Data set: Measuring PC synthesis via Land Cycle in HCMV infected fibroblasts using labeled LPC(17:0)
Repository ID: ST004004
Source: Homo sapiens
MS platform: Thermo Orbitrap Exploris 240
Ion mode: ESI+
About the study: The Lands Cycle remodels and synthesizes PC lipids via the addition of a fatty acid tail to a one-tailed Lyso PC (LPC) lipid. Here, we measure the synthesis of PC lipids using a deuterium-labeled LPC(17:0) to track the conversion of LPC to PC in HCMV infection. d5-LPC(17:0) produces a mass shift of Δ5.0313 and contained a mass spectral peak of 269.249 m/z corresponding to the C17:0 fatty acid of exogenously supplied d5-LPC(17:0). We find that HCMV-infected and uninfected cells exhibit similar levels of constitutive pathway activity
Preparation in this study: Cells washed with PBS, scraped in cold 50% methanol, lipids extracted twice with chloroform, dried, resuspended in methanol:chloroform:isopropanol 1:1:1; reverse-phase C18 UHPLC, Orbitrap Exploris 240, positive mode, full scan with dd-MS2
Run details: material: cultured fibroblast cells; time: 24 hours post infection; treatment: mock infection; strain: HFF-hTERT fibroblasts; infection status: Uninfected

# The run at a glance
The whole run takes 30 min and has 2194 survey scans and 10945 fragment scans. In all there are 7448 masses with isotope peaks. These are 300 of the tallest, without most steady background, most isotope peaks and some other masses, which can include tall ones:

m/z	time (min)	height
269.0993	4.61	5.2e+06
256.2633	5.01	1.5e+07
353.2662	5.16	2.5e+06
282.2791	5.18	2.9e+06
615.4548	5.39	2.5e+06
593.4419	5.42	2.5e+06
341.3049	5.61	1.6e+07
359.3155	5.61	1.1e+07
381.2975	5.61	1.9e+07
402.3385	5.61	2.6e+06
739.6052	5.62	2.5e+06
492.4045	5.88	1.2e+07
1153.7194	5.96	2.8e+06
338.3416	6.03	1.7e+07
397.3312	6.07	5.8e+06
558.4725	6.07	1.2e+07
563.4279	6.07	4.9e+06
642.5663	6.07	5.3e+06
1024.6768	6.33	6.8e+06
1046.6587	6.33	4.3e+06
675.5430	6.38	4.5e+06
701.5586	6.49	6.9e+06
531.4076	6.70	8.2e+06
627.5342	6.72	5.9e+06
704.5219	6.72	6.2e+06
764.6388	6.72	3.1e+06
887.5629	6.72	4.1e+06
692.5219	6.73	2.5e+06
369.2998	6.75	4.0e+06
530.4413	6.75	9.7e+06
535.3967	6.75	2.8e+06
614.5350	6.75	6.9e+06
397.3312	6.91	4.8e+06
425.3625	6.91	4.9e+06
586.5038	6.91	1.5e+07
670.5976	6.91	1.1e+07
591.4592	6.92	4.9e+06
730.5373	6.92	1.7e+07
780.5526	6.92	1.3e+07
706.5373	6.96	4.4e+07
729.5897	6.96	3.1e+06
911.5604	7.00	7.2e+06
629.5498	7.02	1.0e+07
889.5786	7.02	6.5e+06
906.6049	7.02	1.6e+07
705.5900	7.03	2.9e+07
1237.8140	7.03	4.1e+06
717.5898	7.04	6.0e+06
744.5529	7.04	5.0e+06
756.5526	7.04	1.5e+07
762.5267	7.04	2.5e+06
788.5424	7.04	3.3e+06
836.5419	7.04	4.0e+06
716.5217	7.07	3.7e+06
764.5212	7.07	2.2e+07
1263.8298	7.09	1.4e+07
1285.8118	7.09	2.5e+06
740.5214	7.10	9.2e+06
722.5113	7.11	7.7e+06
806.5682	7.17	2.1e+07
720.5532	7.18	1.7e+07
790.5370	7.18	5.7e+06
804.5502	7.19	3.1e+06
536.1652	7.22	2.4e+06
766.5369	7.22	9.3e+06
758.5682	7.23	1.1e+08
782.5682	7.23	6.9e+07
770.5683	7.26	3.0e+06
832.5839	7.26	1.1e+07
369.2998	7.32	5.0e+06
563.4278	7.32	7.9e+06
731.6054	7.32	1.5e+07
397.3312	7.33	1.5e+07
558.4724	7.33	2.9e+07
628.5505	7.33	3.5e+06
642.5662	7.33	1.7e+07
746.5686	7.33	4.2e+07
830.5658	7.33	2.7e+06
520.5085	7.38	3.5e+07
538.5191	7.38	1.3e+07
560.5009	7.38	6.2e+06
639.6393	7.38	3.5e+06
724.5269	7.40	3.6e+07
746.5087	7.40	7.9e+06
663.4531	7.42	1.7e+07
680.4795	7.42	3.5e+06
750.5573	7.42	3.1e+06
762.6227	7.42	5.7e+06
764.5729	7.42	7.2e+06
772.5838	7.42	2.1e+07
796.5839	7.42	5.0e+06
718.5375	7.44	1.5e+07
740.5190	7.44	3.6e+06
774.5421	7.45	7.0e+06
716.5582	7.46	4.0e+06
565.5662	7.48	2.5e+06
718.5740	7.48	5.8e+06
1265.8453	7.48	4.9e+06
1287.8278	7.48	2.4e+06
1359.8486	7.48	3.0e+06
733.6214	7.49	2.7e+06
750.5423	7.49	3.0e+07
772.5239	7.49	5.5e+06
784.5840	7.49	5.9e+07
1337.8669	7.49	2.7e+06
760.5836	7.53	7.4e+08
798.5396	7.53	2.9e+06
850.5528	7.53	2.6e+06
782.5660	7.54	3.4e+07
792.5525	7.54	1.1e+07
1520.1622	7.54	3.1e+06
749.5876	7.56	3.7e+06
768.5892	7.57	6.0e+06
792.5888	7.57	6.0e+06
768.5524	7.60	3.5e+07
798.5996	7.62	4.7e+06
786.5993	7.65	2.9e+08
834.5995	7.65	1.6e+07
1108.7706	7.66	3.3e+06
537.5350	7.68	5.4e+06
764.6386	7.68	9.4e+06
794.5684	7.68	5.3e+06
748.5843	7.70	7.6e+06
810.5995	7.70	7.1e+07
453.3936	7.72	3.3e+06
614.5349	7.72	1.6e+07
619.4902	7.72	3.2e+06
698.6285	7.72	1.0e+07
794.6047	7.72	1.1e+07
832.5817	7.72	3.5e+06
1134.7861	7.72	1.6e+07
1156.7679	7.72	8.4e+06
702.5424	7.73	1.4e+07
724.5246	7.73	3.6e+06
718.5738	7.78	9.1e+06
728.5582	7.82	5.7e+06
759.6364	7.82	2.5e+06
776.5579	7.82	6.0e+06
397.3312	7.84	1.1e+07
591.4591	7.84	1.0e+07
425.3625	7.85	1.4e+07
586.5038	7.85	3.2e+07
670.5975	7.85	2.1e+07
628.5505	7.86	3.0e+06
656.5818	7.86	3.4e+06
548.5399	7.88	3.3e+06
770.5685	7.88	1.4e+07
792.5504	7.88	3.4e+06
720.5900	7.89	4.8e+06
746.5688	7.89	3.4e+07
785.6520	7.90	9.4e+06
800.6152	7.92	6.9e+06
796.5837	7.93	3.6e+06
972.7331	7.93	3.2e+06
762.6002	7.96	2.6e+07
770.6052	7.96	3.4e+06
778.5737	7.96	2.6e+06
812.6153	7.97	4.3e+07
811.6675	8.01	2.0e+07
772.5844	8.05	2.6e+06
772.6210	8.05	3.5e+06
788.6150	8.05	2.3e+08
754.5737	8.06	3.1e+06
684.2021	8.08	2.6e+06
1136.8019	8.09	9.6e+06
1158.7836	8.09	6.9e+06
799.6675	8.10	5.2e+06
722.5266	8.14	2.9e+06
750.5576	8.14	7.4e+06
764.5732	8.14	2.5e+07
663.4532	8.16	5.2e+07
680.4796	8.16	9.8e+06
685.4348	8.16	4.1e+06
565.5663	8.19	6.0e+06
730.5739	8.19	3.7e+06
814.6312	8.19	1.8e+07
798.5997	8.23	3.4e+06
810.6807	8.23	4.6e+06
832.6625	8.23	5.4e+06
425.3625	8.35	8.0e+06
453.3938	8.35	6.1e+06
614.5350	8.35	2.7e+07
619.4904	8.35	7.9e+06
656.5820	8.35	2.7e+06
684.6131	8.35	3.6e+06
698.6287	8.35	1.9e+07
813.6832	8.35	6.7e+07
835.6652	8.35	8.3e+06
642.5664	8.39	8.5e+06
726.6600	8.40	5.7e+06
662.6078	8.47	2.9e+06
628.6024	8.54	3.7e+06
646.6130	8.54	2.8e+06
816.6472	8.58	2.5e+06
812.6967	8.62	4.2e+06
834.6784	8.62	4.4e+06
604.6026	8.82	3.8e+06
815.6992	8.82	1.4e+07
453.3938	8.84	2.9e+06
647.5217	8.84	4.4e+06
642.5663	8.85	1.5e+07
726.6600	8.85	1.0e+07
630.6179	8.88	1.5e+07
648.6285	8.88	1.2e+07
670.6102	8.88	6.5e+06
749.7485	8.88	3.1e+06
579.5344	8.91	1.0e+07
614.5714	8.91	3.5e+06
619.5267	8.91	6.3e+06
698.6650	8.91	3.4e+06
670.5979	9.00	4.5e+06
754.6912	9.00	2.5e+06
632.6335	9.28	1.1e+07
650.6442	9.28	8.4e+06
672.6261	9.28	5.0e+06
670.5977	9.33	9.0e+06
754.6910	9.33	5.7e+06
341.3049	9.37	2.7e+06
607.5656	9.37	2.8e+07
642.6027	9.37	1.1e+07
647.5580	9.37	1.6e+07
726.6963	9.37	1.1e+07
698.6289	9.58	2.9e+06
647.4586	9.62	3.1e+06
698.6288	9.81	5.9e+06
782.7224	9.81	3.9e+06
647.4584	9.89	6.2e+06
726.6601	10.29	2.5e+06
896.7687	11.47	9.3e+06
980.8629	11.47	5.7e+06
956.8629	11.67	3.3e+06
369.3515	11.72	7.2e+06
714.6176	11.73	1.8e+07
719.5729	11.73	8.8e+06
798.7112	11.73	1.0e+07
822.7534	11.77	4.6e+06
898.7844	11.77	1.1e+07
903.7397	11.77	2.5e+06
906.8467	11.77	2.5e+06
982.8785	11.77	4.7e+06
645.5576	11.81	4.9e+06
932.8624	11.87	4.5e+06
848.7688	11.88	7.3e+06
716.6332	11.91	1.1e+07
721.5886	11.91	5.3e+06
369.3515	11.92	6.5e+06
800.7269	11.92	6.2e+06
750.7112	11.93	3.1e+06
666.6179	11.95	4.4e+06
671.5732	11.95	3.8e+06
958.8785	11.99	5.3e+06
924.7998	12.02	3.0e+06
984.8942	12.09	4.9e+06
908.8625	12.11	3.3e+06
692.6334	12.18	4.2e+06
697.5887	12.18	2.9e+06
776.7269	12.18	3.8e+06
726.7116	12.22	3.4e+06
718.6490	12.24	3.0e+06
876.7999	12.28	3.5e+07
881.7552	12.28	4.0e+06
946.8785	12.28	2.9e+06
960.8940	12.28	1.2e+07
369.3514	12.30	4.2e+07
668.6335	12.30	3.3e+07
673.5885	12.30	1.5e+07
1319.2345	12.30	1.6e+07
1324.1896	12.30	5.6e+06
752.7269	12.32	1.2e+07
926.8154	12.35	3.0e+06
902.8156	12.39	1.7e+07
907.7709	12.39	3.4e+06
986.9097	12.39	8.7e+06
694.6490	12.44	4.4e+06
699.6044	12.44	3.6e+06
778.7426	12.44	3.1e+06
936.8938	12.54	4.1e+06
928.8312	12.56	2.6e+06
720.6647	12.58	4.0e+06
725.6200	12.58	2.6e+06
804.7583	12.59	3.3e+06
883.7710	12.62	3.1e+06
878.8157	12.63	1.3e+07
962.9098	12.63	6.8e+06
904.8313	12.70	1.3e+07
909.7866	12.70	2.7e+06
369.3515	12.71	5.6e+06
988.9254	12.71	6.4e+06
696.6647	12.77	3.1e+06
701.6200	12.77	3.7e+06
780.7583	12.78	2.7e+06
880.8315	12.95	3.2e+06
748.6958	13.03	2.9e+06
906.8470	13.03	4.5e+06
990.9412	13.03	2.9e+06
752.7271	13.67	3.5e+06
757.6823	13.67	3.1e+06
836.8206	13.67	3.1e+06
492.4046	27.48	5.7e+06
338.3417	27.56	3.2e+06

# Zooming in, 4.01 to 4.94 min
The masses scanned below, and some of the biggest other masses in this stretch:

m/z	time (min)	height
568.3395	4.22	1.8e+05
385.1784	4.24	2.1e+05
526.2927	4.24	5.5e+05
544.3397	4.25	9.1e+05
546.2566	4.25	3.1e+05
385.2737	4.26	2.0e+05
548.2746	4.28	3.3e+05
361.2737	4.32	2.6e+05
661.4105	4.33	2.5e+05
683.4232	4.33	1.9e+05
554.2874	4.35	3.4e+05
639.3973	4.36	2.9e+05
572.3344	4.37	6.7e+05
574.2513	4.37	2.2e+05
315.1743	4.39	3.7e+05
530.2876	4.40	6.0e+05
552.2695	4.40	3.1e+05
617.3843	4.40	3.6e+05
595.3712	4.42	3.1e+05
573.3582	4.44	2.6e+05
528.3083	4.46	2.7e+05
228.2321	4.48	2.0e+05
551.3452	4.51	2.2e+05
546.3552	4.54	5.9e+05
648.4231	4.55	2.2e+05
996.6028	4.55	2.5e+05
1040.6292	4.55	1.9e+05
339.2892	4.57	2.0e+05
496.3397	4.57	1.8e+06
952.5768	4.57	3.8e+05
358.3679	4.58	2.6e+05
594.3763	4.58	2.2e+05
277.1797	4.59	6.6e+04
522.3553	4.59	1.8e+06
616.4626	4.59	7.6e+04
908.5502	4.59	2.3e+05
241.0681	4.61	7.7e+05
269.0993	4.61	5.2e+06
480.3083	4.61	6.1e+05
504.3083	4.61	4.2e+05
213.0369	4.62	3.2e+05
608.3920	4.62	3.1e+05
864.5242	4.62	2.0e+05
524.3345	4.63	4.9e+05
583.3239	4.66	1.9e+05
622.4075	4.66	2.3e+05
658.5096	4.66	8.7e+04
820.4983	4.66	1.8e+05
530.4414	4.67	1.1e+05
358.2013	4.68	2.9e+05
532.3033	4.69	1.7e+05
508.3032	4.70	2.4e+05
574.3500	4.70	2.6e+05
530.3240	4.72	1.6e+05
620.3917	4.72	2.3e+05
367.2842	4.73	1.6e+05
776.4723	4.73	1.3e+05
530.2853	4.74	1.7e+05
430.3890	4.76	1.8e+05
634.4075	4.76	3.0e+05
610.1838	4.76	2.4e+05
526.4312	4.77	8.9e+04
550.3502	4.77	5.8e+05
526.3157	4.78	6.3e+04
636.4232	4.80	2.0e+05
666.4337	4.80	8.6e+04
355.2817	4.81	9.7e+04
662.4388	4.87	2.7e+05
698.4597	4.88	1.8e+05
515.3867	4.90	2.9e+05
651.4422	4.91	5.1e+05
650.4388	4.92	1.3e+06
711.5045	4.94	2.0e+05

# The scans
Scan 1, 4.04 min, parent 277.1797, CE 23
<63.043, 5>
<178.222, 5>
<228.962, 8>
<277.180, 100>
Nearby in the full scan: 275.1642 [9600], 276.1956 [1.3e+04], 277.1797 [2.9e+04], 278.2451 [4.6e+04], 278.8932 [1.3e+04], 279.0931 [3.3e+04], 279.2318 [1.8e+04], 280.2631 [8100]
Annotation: Best ion formula, uncertain: C17H25O3+. This scan alone may not settle the call.

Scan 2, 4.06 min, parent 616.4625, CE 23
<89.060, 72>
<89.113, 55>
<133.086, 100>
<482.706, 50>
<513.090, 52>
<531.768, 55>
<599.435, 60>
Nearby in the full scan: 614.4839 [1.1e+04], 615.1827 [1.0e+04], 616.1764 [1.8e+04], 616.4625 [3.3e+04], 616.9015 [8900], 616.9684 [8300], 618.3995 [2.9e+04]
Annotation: C30H66NO11+; most likely C30H62O11 as [M+NH4]+. No structure assigned. Estimated probability 0.74. The spectrum may be mixed.
Possible structures for C30H62O11 [M+NH4]+ (probability):
- CCCCCCCCCCOCCOCCOCCOCCOCCOCCOCCOCCOCCOCCO 0.27
- other 0.73
Fragment ions:
- m/z 599.435 C30H63O11+ loss of NH3
- m/z 133.086 C6H13O3+
- m/z 89.060 C4H9O2+

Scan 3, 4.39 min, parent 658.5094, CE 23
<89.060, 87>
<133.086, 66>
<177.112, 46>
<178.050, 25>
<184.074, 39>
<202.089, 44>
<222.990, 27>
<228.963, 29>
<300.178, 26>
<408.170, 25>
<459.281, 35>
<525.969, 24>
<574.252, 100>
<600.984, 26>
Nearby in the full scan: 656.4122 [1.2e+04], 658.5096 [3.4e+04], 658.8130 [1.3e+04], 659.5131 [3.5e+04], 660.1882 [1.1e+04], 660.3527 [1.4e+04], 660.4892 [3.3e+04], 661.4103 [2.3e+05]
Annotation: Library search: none. Formula: undetermined.

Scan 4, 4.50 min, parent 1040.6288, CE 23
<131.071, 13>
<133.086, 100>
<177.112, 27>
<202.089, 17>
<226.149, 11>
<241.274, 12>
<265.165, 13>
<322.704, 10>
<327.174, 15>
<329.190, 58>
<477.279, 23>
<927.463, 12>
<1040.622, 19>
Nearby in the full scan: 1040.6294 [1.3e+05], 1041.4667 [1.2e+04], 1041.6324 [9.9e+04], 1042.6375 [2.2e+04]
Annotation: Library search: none. Formula: undetermined.

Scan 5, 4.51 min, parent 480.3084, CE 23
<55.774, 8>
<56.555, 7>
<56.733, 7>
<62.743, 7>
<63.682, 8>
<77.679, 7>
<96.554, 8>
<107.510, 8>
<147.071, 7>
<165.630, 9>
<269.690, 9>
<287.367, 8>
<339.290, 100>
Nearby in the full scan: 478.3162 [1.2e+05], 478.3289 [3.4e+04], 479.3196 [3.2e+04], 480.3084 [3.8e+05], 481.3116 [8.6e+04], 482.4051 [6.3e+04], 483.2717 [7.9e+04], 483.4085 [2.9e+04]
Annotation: The ion is C23H47NO7P+. This scan alone may not settle the call. Estimated probability 0.95.
Fragment ions:
- m/z 339.290 C21H39O3+ loss of C2H8NO4P

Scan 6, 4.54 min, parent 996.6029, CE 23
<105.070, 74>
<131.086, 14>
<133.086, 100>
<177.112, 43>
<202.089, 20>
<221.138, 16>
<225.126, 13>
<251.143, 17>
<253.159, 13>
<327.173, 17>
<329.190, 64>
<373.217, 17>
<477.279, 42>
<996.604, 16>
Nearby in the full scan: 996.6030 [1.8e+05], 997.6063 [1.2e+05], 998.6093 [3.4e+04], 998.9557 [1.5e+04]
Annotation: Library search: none. Formula: undetermined.

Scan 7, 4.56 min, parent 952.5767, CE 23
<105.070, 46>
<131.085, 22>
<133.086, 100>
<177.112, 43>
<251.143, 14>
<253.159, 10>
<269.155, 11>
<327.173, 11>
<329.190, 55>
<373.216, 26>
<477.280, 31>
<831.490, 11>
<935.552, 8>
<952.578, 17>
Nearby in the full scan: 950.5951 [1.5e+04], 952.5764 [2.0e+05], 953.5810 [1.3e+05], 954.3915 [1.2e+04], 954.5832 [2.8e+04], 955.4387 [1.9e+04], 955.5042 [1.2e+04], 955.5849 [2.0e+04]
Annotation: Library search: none. Formula: undetermined.

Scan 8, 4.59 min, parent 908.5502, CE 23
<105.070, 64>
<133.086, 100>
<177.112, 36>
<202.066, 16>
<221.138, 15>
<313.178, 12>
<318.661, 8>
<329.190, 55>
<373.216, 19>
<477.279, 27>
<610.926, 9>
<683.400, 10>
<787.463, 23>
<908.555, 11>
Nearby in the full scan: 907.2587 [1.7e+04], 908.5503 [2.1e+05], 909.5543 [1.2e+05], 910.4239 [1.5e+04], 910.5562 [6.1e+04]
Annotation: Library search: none. Formula: undetermined.

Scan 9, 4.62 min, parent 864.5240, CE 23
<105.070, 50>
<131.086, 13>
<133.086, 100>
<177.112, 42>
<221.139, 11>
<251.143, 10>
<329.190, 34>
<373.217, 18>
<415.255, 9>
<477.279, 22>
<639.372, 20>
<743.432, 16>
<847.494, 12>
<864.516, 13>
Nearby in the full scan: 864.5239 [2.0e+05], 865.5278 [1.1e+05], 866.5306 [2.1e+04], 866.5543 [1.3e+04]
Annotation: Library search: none. Formula: undetermined.

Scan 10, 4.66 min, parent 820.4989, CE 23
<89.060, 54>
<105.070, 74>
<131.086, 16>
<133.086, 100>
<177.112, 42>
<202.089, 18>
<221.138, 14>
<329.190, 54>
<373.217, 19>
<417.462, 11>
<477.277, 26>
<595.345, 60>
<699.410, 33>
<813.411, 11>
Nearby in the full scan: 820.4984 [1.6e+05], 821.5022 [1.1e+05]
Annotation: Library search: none. Formula: undetermined.

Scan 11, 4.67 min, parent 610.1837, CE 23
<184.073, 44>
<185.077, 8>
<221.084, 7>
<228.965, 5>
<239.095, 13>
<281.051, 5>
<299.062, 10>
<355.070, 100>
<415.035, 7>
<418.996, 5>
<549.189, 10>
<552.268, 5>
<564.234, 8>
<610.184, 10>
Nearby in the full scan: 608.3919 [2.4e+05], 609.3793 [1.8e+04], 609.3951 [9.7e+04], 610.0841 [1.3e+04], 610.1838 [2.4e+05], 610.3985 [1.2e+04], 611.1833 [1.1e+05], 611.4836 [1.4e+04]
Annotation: Reads as siloxane background ion. Estimated probability 0.95.

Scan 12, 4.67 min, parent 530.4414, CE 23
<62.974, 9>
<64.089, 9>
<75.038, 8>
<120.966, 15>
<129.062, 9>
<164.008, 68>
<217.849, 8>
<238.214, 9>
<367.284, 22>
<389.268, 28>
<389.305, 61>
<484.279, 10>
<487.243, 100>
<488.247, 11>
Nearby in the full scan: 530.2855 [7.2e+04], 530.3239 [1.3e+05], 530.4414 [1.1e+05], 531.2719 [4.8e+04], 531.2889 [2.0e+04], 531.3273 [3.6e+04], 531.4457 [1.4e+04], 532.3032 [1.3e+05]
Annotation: Best ion formula, uncertain: C30H60NO6+. This scan alone may not settle the call. Much of the strong signal is not assigned to this ion. The spectrum may be mixed.

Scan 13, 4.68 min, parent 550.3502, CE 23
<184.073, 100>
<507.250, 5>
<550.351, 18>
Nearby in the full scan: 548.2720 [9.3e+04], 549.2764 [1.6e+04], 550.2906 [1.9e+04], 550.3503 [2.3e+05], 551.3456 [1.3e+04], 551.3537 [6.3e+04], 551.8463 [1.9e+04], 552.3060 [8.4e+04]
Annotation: Best ion formula, uncertain: C27H53NO8P+. Estimated probability 0.87.
Fragment ions:
- m/z 550.351 precursor
- m/z 184.073 C5H15NO4P+

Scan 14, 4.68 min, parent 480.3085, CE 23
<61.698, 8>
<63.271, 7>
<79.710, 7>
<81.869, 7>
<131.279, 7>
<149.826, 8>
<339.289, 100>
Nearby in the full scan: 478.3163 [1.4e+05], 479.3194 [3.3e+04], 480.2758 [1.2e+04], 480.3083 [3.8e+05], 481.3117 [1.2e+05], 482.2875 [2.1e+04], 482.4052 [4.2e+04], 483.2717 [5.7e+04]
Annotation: The ion is C23H47NO7P+. Estimated probability 0.92. Class: Glycerophospholipids.
Fragment ions:
- m/z 339.289 C21H39O3+ loss of C2H8NO4P

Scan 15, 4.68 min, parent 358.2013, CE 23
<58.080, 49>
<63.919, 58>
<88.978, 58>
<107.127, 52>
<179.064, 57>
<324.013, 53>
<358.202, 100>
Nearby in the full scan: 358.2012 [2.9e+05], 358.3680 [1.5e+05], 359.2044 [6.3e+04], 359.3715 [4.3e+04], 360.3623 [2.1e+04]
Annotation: Best ion formula, uncertain: C21H28NO4+. This scan alone may not settle the call.

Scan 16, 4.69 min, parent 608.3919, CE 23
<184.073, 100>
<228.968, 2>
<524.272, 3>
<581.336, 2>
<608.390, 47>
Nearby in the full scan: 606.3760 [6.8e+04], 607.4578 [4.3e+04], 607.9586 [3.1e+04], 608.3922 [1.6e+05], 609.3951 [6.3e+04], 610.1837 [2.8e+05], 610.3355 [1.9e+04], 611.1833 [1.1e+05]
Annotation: A weak lead: PC 22:1;O, C30H59NO9P, [M]+. Estimated probability 0.53.
Fragment ions:
- m/z 608.390 precursor
- m/z 184.073 C5H15NO4P+

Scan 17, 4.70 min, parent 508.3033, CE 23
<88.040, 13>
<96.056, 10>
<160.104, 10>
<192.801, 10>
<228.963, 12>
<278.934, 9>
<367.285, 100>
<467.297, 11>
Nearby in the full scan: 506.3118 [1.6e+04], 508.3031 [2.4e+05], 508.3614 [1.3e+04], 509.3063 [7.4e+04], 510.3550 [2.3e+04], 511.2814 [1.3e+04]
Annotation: A weak lead: PE 19:1, C24H46NO8P, [M+H]+. Estimated probability 0.63.
Fragment ions:
- m/z 367.285 C22H39O4+ loss of C2H8NO4P
- m/z 88.040 C3H6NO2+

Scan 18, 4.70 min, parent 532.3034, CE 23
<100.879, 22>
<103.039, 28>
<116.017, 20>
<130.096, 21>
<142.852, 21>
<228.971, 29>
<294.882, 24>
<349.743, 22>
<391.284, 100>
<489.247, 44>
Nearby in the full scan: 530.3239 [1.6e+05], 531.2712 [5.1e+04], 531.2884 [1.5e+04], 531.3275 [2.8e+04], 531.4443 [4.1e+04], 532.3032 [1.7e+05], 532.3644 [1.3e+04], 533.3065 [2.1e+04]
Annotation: Best ion formula, uncertain: C26H47NO8P+. Estimated probability 0.51.
Fragment ions:
- m/z 489.247 C23H40NO8P+•
- m/z 391.284 C24H39O4+ loss of C2H8NO4P
- m/z 103.039 C4H7O3+

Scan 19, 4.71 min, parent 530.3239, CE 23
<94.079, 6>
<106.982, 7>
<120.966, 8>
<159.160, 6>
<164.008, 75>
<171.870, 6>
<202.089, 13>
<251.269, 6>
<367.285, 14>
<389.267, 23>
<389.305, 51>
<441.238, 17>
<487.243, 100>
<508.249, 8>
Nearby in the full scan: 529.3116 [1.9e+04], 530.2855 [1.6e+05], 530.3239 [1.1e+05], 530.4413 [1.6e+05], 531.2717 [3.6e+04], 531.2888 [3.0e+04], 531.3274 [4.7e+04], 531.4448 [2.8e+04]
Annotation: Best ion formula, uncertain: C27H49NO7P+. The spectrum may be mixed.

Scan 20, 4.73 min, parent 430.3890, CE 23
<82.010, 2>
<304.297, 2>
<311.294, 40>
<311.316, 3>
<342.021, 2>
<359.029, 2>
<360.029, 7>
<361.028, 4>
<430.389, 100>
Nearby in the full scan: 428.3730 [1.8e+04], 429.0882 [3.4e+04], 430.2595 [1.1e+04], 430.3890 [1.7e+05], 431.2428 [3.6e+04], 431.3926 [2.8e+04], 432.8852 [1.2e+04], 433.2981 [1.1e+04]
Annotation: Best ion formula, uncertain: C25H52NO4+. This scan alone may not settle the call. Estimated probability 0.70.
Fragment ions:
- m/z 430.389 precursor
- m/z 311.294 C20H39O2+ loss of C5H13NO2

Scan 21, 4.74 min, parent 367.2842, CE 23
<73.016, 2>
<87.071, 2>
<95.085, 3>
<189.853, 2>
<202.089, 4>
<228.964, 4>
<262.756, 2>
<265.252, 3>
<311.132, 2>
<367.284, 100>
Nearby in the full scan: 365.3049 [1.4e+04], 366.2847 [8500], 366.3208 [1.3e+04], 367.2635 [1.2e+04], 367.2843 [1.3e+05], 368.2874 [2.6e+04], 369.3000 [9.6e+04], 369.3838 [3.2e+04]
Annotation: Elutes with scan 17, which has this ion among its fragments, so it may be a piece formed before the scan. Going by this scan only: Best ion formula, uncertain: C22H39O4+. This scan alone may not settle the call.

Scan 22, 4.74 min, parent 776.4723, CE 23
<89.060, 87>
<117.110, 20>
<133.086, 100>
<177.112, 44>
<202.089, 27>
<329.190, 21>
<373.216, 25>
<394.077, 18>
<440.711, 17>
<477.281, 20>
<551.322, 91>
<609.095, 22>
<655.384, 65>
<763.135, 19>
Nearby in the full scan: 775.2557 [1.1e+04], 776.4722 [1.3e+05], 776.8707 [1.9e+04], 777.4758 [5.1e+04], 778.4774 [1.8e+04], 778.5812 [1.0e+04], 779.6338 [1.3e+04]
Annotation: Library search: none. Formula: undetermined.

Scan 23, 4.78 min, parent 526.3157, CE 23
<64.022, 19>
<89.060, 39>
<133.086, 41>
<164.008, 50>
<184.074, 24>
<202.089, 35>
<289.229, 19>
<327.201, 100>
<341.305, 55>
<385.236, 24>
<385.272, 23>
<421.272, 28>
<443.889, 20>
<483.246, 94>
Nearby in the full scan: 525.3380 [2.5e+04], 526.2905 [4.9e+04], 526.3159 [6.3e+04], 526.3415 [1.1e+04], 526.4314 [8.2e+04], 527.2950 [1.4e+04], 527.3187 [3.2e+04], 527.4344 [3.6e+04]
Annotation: Best ion formula, uncertain: C24H49NO9P+. The spectrum may be mixed.

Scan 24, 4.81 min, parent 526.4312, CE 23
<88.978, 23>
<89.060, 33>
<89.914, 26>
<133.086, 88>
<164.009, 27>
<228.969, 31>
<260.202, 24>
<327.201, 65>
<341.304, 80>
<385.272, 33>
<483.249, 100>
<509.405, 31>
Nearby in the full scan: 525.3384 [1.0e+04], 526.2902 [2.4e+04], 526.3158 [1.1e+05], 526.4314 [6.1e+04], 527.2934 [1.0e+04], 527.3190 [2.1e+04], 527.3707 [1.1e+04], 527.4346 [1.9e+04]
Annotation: Best ion formula, uncertain: C27H60NO8+. This scan alone may not settle the call. The spectrum may be mixed.

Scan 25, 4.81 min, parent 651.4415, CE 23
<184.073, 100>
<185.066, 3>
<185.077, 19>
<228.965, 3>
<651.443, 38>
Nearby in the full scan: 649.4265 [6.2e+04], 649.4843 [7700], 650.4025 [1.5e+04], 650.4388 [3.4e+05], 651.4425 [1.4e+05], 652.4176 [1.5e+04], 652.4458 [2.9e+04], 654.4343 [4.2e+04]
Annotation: The ion is C33H65NO9P+. What was isolated is the M+1 isotope of that ion. Estimated probability 0.98.

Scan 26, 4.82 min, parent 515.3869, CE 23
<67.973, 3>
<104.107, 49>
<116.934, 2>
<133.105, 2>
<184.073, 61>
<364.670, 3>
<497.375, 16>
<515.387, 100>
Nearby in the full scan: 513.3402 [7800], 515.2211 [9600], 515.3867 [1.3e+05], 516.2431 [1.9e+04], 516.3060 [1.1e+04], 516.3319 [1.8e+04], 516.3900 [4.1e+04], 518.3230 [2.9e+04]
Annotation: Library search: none. Ranked ion formulas (unconfirmed): C28H55N2O4S+ 0.83. Top candidate: [M+H]+ of C28H54N2O4S. Assuming C28H55N2O4S+: fragment formulas: 497.375 C28H53N2O3S+, 133.105 C7H17S+, 104.107 C5H14NO+.

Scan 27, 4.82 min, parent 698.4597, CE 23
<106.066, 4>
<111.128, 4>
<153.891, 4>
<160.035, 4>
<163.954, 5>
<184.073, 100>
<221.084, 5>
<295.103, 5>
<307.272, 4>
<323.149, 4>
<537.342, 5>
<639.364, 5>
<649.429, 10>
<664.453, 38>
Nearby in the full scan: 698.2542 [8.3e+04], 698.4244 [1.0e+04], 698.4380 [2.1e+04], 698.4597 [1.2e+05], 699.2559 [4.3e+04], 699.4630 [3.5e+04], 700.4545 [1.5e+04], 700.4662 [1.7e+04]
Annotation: Best ion formula, uncertain: C34H69NO11P+. Another ion of the same compound would help confirm this. Estimated probability 0.52.
Fragment ions:
- m/z 184.073 C5H15NO4P+

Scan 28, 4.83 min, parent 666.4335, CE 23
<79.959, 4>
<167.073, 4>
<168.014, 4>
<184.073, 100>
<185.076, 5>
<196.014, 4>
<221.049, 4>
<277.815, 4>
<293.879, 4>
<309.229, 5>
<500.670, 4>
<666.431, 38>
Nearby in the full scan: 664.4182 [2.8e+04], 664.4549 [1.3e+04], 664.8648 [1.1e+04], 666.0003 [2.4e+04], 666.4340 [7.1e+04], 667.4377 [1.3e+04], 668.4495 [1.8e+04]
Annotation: A weak lead: PC 25:1;O2, C33H64NO10P, [M+H]+. Estimated probability 0.57.
Fragment ions:
- m/z 666.431 precursor
- m/z 184.073 C5H15NO4P+

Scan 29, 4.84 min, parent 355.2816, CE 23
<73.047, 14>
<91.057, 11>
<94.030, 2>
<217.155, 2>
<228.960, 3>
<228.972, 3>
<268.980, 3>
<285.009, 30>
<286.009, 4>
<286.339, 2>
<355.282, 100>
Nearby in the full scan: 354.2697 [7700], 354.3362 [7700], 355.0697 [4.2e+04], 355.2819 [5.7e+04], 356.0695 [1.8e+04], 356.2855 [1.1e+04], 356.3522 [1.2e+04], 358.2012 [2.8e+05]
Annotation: Reads as siloxane background ion. Estimated probability 0.95.

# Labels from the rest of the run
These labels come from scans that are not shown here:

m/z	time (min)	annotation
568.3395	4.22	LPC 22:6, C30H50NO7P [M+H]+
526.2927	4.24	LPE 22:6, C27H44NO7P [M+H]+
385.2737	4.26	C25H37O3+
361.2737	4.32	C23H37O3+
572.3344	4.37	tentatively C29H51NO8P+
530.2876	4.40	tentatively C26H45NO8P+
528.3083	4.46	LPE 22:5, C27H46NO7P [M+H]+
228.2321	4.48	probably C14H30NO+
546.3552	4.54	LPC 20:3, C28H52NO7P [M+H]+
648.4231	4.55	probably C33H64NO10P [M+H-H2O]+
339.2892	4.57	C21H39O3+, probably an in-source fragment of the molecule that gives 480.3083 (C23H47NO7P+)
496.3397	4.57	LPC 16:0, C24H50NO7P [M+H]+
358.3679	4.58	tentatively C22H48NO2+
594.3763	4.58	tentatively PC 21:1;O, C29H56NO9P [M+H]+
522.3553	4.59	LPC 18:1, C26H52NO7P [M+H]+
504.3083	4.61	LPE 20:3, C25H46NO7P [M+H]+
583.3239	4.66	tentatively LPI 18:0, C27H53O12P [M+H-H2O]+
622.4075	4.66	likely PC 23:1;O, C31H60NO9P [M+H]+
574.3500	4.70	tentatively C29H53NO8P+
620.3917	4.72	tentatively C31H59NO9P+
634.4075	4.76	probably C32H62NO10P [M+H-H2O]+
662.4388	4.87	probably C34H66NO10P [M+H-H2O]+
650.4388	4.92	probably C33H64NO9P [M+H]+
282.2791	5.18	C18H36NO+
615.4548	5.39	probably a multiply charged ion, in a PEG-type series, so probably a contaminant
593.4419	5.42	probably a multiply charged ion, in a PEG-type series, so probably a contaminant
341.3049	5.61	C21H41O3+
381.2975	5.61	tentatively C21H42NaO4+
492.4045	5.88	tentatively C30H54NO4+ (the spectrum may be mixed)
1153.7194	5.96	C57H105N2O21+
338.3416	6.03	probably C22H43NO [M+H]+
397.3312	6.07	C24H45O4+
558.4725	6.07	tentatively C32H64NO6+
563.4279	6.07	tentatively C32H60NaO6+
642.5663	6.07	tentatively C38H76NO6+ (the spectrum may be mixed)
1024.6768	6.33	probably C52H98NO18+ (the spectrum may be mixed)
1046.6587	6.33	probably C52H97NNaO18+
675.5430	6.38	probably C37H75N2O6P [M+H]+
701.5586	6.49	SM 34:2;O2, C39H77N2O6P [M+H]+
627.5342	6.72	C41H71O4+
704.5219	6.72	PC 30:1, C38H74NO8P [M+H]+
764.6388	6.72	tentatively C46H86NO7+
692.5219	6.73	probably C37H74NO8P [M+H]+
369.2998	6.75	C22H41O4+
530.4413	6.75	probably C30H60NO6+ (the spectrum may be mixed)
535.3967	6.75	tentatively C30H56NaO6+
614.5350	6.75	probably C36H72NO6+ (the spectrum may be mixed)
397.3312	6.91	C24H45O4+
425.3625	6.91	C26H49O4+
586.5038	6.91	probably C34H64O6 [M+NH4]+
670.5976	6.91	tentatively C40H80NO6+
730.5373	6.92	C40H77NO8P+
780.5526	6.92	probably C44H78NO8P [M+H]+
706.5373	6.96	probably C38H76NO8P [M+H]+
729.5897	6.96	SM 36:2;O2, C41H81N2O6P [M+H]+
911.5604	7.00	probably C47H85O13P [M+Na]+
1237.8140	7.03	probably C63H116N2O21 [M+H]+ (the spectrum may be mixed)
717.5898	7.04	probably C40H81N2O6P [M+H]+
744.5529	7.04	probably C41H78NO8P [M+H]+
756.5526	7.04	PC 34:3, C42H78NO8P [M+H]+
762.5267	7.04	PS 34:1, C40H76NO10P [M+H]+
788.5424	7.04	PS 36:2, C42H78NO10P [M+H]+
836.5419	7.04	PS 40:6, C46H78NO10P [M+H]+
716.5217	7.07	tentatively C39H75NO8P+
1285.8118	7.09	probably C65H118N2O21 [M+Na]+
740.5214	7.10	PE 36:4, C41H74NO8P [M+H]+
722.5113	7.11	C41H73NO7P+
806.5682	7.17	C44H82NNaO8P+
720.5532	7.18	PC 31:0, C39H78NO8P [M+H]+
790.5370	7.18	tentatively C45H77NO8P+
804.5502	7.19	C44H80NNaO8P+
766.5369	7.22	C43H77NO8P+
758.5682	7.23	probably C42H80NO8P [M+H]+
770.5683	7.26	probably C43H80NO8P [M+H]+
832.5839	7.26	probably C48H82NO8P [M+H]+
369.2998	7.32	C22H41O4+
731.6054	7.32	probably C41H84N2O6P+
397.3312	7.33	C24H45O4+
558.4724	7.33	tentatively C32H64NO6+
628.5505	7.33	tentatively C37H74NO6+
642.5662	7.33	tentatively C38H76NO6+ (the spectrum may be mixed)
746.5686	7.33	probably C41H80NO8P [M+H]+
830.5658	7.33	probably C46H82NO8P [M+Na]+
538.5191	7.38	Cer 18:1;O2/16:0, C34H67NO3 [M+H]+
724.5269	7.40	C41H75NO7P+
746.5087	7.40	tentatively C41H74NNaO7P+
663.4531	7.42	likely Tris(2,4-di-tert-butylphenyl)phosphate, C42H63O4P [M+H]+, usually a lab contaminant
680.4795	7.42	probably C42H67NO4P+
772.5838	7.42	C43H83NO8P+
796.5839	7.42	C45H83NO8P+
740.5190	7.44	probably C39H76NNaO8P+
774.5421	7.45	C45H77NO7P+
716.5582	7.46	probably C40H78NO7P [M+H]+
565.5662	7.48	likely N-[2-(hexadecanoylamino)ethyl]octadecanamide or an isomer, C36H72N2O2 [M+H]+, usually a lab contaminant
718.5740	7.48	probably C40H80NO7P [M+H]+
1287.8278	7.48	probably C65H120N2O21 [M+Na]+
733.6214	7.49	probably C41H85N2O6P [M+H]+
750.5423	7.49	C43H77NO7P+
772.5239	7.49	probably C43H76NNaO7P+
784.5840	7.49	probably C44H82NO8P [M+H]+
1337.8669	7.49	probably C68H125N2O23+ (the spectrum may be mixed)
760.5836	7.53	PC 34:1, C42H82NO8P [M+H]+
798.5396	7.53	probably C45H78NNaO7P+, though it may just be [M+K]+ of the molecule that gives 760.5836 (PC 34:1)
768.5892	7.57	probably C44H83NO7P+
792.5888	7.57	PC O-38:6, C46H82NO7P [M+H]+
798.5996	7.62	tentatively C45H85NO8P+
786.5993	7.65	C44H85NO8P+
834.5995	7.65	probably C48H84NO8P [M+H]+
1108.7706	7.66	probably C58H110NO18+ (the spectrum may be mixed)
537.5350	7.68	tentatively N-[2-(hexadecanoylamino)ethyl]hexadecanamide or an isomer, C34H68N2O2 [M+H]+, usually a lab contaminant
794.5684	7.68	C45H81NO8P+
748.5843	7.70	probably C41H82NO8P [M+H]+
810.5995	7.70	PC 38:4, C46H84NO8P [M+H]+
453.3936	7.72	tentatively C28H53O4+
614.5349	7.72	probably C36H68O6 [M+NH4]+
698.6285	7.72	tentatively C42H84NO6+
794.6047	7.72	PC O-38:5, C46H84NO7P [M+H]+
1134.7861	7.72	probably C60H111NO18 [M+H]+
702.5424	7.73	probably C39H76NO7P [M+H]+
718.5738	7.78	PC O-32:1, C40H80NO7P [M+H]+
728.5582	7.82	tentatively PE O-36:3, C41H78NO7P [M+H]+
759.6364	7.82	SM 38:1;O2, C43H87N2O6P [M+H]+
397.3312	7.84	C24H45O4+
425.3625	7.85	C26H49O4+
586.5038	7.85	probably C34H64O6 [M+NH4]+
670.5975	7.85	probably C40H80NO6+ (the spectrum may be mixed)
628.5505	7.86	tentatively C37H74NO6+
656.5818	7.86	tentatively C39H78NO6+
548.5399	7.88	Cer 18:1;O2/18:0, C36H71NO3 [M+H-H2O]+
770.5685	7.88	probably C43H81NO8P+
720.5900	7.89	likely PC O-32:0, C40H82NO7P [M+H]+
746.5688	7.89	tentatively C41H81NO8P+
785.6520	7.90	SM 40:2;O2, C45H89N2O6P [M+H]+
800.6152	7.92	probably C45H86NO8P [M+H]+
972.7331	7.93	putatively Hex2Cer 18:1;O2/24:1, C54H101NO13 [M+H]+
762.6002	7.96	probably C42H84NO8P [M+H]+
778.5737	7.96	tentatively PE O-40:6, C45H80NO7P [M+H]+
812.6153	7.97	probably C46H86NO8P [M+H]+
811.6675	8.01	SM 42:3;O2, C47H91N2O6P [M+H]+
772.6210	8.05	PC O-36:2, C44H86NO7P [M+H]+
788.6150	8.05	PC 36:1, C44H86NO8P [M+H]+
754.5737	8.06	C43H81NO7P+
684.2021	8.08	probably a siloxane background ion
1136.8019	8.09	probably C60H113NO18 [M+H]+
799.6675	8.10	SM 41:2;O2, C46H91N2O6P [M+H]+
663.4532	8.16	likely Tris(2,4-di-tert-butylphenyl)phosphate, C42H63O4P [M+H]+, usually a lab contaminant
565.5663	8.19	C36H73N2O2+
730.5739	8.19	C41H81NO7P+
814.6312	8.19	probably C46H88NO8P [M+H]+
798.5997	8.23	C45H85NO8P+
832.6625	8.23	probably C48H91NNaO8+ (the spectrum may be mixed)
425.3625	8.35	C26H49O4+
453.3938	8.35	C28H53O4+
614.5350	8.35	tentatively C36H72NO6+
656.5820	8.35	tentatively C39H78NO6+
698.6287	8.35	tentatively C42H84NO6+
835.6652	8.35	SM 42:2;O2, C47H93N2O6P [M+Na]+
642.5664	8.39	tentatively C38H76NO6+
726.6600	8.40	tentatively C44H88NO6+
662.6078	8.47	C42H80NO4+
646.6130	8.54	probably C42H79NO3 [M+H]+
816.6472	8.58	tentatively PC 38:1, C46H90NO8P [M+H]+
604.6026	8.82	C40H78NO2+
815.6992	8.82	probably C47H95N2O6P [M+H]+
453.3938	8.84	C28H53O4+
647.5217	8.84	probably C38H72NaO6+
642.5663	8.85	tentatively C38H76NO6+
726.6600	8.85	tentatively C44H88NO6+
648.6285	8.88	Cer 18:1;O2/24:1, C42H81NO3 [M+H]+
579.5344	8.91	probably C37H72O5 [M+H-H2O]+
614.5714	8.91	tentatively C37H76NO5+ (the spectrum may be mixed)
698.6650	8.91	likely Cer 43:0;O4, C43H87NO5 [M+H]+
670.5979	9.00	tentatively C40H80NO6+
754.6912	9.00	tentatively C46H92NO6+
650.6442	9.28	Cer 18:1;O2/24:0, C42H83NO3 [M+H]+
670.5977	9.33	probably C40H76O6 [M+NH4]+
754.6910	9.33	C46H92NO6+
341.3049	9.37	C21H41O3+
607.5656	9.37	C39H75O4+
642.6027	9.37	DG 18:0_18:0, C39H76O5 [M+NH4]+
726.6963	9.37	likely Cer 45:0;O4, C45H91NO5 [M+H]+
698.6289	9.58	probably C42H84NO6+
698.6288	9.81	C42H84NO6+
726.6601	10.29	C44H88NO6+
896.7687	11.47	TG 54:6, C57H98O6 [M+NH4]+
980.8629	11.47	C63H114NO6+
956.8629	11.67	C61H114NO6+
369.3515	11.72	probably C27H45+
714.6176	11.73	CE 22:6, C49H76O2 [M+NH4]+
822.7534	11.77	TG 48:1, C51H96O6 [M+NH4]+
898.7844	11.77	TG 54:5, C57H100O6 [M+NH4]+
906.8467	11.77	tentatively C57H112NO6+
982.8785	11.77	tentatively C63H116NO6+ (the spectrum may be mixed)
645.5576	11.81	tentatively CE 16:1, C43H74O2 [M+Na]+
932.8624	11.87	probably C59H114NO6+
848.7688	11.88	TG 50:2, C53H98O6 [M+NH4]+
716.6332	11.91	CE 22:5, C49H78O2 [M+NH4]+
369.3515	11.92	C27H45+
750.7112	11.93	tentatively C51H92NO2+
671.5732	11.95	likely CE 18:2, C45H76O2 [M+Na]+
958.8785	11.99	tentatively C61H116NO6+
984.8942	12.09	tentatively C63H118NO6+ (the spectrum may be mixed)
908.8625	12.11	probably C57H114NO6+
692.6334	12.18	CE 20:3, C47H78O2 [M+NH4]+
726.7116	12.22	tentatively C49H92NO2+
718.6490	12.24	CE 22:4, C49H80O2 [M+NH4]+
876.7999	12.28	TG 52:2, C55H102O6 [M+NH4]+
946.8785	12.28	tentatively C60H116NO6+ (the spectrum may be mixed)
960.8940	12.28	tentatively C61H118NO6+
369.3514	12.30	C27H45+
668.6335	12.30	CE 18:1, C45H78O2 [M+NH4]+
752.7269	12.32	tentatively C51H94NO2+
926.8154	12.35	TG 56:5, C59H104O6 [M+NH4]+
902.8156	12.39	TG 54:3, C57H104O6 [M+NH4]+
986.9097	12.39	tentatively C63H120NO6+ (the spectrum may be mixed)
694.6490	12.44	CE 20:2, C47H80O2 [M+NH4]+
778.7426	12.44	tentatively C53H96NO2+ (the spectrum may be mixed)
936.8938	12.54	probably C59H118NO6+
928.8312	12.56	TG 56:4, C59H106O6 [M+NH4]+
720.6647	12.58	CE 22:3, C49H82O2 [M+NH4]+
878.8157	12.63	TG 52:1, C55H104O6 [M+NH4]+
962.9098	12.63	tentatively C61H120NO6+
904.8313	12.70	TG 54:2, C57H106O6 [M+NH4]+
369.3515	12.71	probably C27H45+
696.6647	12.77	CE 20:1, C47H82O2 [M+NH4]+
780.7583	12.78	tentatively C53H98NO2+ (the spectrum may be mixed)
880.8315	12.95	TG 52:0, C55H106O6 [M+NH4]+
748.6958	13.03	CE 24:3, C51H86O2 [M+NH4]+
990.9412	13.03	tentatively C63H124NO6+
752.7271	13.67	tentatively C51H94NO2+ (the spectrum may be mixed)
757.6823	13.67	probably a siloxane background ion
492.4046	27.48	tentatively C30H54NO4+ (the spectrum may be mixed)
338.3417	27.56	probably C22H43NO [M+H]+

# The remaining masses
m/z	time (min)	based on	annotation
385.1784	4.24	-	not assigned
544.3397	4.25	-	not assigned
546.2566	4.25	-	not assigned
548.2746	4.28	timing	probably [M+Na]+ of the molecule that gives 526.2927 (LPE 22:6)
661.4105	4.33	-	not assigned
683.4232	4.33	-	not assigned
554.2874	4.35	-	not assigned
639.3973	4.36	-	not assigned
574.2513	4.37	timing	probably [M+2Na-H]+ of the molecule that gives 530.2876 (tentatively C26H44NO8P)
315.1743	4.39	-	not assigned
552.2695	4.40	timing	probably [M+Na]+ of the molecule that gives 530.2876 (tentatively C26H44NO8P)
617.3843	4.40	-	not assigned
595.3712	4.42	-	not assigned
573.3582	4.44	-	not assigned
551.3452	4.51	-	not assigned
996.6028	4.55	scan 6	not assigned
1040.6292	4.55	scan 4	not assigned
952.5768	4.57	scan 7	not assigned
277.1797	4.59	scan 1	tentatively C17H25O3+
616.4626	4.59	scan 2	probably C30H62O11 [M+NH4]+ (the spectrum may be mixed)
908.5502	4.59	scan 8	not assigned
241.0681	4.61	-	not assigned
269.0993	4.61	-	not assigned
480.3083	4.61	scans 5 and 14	probably C23H47NO7P+
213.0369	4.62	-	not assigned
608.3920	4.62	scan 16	tentatively PC 22:1;O, C30H59NO9P [M]+
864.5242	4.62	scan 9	not assigned
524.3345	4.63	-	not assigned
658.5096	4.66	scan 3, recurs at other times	not assigned (perhaps background, or a peak's tail)
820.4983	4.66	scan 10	not assigned
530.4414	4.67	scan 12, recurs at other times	tentatively C30H60NO6+ (the spectrum may be mixed) (perhaps background, or a peak's tail)
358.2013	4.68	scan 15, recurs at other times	tentatively C21H28NO4+ (perhaps background, or a peak's tail)
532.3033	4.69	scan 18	tentatively C26H47NO8P+
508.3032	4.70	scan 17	tentatively PE 19:1, C24H46NO8P [M+H]+
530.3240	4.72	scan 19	tentatively C27H49NO7P+ (the spectrum may be mixed)
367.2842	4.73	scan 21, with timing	C22H39O4+, probably an in-source fragment of the molecule that gives 508.3032 (tentatively PE 19:1)
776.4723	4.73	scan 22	not assigned
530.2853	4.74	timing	probably [M+Na]+ of the molecule that gives 508.3032 (tentatively PE 19:1)
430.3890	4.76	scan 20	tentatively C25H52NO4+
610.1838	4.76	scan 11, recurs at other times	probably a siloxane background ion (perhaps background, or a peak's tail)
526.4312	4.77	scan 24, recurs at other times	tentatively C27H60NO8+ (the spectrum may be mixed) (perhaps background, or a peak's tail)
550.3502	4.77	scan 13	tentatively C27H53NO8P+
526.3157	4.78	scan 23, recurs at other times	tentatively C24H49NO9P+ (the spectrum may be mixed) (perhaps background, or a peak's tail)
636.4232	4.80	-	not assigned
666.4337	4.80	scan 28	tentatively PC 25:1;O2, C33H64NO10P [M+H]+
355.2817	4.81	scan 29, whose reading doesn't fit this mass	not assigned
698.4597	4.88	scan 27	tentatively C34H69NO11P+
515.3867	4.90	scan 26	not assigned
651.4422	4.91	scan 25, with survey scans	probably an isotope peak of 650.4388
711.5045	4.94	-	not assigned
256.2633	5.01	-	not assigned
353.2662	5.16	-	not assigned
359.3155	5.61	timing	probably [M+H]+ of the molecule that gives 381.2975 (tentatively C21H42O4)
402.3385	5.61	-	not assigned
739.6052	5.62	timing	probably [2M+Na]+ of the molecule that gives 381.2975 (tentatively C21H42O4)
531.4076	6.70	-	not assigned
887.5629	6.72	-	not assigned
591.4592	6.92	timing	probably [M+Na]+ of the molecule that gives 586.5038 (C34H64O6)
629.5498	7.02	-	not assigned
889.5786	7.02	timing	probably [M+H]+ of the molecule that gives 911.5604 (C47H85O13P)
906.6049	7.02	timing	probably [M+NH4]+ of the molecule that gives 911.5604 (C47H85O13P)
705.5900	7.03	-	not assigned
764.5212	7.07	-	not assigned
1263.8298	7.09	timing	probably [M+H]+ of the molecule that gives 1285.8118 (C65H118N2O21)
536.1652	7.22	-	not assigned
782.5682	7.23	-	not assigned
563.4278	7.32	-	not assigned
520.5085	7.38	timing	probably [M+H-H2O]+ of the molecule that gives 538.5191 (Cer 18:1;O2/16:0)
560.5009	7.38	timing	probably [M+Na]+ of the molecule that gives 538.5191 (Cer 18:1;O2/16:0)
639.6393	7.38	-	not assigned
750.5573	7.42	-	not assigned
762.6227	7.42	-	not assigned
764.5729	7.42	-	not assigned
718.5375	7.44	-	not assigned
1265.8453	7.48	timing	probably [M+H]+ of the molecule that gives 1287.8278 (C65H120N2O21)
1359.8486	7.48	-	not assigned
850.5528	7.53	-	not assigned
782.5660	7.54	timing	probably [M+Na]+ of the molecule that gives 760.5836 (PC 34:1)
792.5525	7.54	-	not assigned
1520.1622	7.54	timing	probably [2M+H]+ of the molecule that gives 760.5836 (PC 34:1)
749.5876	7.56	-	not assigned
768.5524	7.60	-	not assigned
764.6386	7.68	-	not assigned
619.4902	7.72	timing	probably [M+Na]+ of the molecule that gives 614.5349 (C36H68O6)
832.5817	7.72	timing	probably [M+Na]+ of the molecule that gives 810.5995 (PC 38:4)
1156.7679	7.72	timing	probably [M+Na]+ of the molecule that gives 1134.7861 (C60H111NO18)
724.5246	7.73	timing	probably [M+Na]+ of the molecule that gives 702.5424 (C39H76NO7P)
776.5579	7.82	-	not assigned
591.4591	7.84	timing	probably [M+Na]+ of the molecule that gives 586.5038 (C34H64O6)
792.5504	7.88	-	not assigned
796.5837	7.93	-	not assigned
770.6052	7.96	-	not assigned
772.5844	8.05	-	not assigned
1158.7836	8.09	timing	probably [M+Na]+ of the molecule that gives 1136.8019 (C60H113NO18)
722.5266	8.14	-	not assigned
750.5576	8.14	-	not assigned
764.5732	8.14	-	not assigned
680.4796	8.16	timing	probably [M+NH4]+ of the molecule that gives 663.4532 (likely Tris(2,4-di-tert-butylphenyl)phosphate), usually a lab contaminant
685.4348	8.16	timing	probably [M+Na]+ of the molecule that gives 663.4532 (likely Tris(2,4-di-tert-butylphenyl)phosphate), usually a lab contaminant
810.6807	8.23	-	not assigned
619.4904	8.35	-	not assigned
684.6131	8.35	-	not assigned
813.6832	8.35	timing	probably [M+H]+ of the molecule that gives 835.6652 (SM 42:2;O2)
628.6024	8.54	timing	probably [M+H-H2O]+ of the molecule that gives 646.6130 (C42H79NO3)
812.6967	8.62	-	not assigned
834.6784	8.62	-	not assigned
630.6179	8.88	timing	probably [M+H-H2O]+ of the molecule that gives 648.6285 (Cer 18:1;O2/24:1)
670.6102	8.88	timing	probably [M+Na]+ of the molecule that gives 648.6285 (Cer 18:1;O2/24:1)
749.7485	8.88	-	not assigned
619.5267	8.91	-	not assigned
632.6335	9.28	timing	probably [M+H-H2O]+ of the molecule that gives 650.6442 (Cer 18:1;O2/24:0)
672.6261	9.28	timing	probably [M+Na]+ of the molecule that gives 650.6442 (Cer 18:1;O2/24:0)
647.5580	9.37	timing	probably [M+Na]+ of the molecule that gives 642.6027 (DG 18:0_18:0)
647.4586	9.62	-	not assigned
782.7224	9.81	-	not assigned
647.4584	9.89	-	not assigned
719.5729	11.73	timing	probably [M+Na]+ of the molecule that gives 714.6176 (CE 22:6)
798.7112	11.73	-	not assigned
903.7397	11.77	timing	probably [M+Na]+ of the molecule that gives 898.7844 (TG 54:5)
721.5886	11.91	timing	probably [M+Na]+ of the molecule that gives 716.6332 (CE 22:5)
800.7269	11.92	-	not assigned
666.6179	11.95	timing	probably [M+NH4]+ of the molecule that gives 671.5732 (likely CE 18:2)
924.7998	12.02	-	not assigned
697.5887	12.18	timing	probably [M+Na]+ of the molecule that gives 692.6334 (CE 20:3)
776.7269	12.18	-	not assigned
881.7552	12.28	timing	probably [M+Na]+ of the molecule that gives 876.7999 (TG 52:2)
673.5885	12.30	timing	probably [M+Na]+ of the molecule that gives 668.6335 (CE 18:1)
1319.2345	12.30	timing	probably [2M+NH4]+ of the molecule that gives 668.6335 (CE 18:1)
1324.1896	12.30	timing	probably [2M+Na]+ of the molecule that gives 668.6335 (CE 18:1)
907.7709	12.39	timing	probably [M+Na]+ of the molecule that gives 902.8156 (TG 54:3)
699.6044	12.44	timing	probably [M+Na]+ of the molecule that gives 694.6490 (CE 20:2)
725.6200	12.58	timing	probably [M+Na]+ of the molecule that gives 720.6647 (CE 22:3)
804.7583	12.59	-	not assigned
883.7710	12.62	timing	probably [M+Na]+ of the molecule that gives 878.8157 (TG 52:1)
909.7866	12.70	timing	probably [M+Na]+ of the molecule that gives 904.8313 (TG 54:2)
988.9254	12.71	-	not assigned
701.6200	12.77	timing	probably [M+Na]+ of the molecule that gives 696.6647 (CE 20:1)
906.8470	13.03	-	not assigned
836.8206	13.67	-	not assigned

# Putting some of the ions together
- At 4.24 min, 2 masses probably come from one molecule, LPE 22:6 (C27H44NO7P): 526.2927 [M+H]+ and 548.2746 [M+Na]+.
- At 4.40 min, 3 masses probably come from one molecule, C26H44NO8P: 530.2876 [M+H]+, 552.2695 [M+Na]+ and 574.2513 [M+2Na-H]+.
- At 4.70 min, 3 masses probably come from one molecule, tentatively PE 19:1 (C24H46NO8P): 508.3032 [M+H]+, 530.2853 [M+Na]+ and 367.2842 fragment.
- At 5.61 min, 3 masses probably come from one molecule, C21H42O4: 381.2975 [M+Na]+, 359.3155 [M+H]+ and 739.6052 [2M+Na]+.
- At 6.91 min, 2 masses probably come from one molecule, C34H64O6: 586.5038 [M+NH4]+ and 591.4592 [M+Na]+.
- At 7.00 min, 3 masses probably come from one molecule, C47H85O13P: 911.5604 [M+Na]+, 889.5786 [M+H]+ and 906.6049 [M+NH4]+.
- At 7.09 min, 2 masses probably come from one molecule, C65H118N2O21: 1285.8118 [M+Na]+ and 1263.8298 [M+H]+.
- At 7.38 min, 3 masses probably come from one molecule, Cer 18:1;O2/16:0 (C34H67NO3): 538.5191 [M+H]+, 560.5009 [M+Na]+ and 520.5085 [M+H-H2O]+.
- At 7.48 min, 2 masses probably come from one molecule, C65H120N2O21: 1287.8278 [M+Na]+ and 1265.8453 [M+H]+.
- At 7.53 min, 3 masses probably come from one molecule, PC 34:1 (C42H82NO8P): 760.5836 [M+H]+, 782.5660 [M+Na]+ and 1520.1622 [2M+H]+.
- At 7.70 min, 2 masses probably come from one molecule, PC 38:4 (C46H84NO8P): 810.5995 [M+H]+ and 832.5817 [M+Na]+.
- At 7.72 min, 2 masses probably come from one molecule, C60H111NO18: 1134.7861 [M+H]+ and 1156.7679 [M+Na]+.
- At 7.72 min, 2 masses probably come from one molecule, C36H68O6: 614.5349 [M+NH4]+ and 619.4902 [M+Na]+.
- At 7.73 min, 2 masses probably come from one molecule, C39H76NO7P: 702.5424 [M+H]+ and 724.5246 [M+Na]+.
- At 7.85 min, 2 masses probably come from one molecule, C34H64O6: 586.5038 [M+NH4]+ and 591.4591 [M+Na]+.
- At 8.09 min, 2 masses probably come from one molecule, C60H113NO18: 1136.8019 [M+H]+ and 1158.7836 [M+Na]+.
- At 8.16 min, 3 masses probably come from one molecule, likely Tris(2,4-di-tert-butylphenyl)phosphate (C42H63O4P), usually a lab contaminant: 663.4532 [M+H]+, 685.4348 [M+Na]+ and 680.4796 [M+NH4]+.
- At 8.35 min, 2 masses probably come from one molecule, SM 42:2;O2 (C47H93N2O6P): 835.6652 [M+Na]+ and 813.6832 [M+H]+.
- At 8.54 min, 2 masses probably come from one molecule, C42H79NO3: 646.6130 [M+H]+ and 628.6024 [M+H-H2O]+.
- At 8.88 min, 3 masses probably come from one molecule, Cer 18:1;O2/24:1 (C42H81NO3): 648.6285 [M+H]+, 670.6102 [M+Na]+ and 630.6179 [M+H-H2O]+.
- At 9.28 min, 3 masses probably come from one molecule, Cer 18:1;O2/24:0 (C42H83NO3): 650.6442 [M+H]+, 672.6261 [M+Na]+ and 632.6335 [M+H-H2O]+.
- At 9.37 min, 2 masses probably come from one molecule, DG 18:0_18:0 (C39H76O5): 642.6027 [M+NH4]+ and 647.5580 [M+Na]+.
- At 11.73 min, 2 masses probably come from one molecule, CE 22:6 (C49H76O2): 714.6176 [M+NH4]+ and 719.5729 [M+Na]+.
- At 11.77 min, 2 masses probably come from one molecule, TG 54:5 (C57H100O6): 898.7844 [M+NH4]+ and 903.7397 [M+Na]+.
- At 11.91 min, 2 masses probably come from one molecule, CE 22:5 (C49H78O2): 716.6332 [M+NH4]+ and 721.5886 [M+Na]+.
- At 11.95 min, 2 masses probably come from one molecule, likely CE 18:2 (C45H76O2): 671.5732 [M+Na]+ and 666.6179 [M+NH4]+.
- At 12.18 min, 2 masses probably come from one molecule, CE 20:3 (C47H78O2): 692.6334 [M+NH4]+ and 697.5887 [M+Na]+.
- At 12.28 min, 2 masses probably come from one molecule, TG 52:2 (C55H102O6): 876.7999 [M+NH4]+ and 881.7552 [M+Na]+.
- At 12.30 min, 4 masses probably come from one molecule, CE 18:1 (C45H78O2): 668.6335 [M+NH4]+, 673.5885 [M+Na]+, 1324.1896 [2M+Na]+ and 1319.2345 [2M+NH4]+.
- At 12.39 min, 2 masses probably come from one molecule, TG 54:3 (C57H104O6): 902.8156 [M+NH4]+ and 907.7709 [M+Na]+.
- At 12.44 min, 2 masses probably come from one molecule, CE 20:2 (C47H80O2): 694.6490 [M+NH4]+ and 699.6044 [M+Na]+.
- At 12.58 min, 2 masses probably come from one molecule, CE 22:3 (C49H82O2): 720.6647 [M+NH4]+ and 725.6200 [M+Na]+.
- At 12.63 min, 2 masses probably come from one molecule, TG 52:1 (C55H104O6): 878.8157 [M+NH4]+ and 883.7710 [M+Na]+.
- At 12.70 min, 2 masses probably come from one molecule, TG 54:2 (C57H106O6): 904.8313 [M+NH4]+ and 909.7866 [M+Na]+.
- At 12.77 min, 2 masses probably come from one molecule, CE 20:1 (C47H82O2): 696.6647 [M+NH4]+ and 701.6200 [M+Na]+.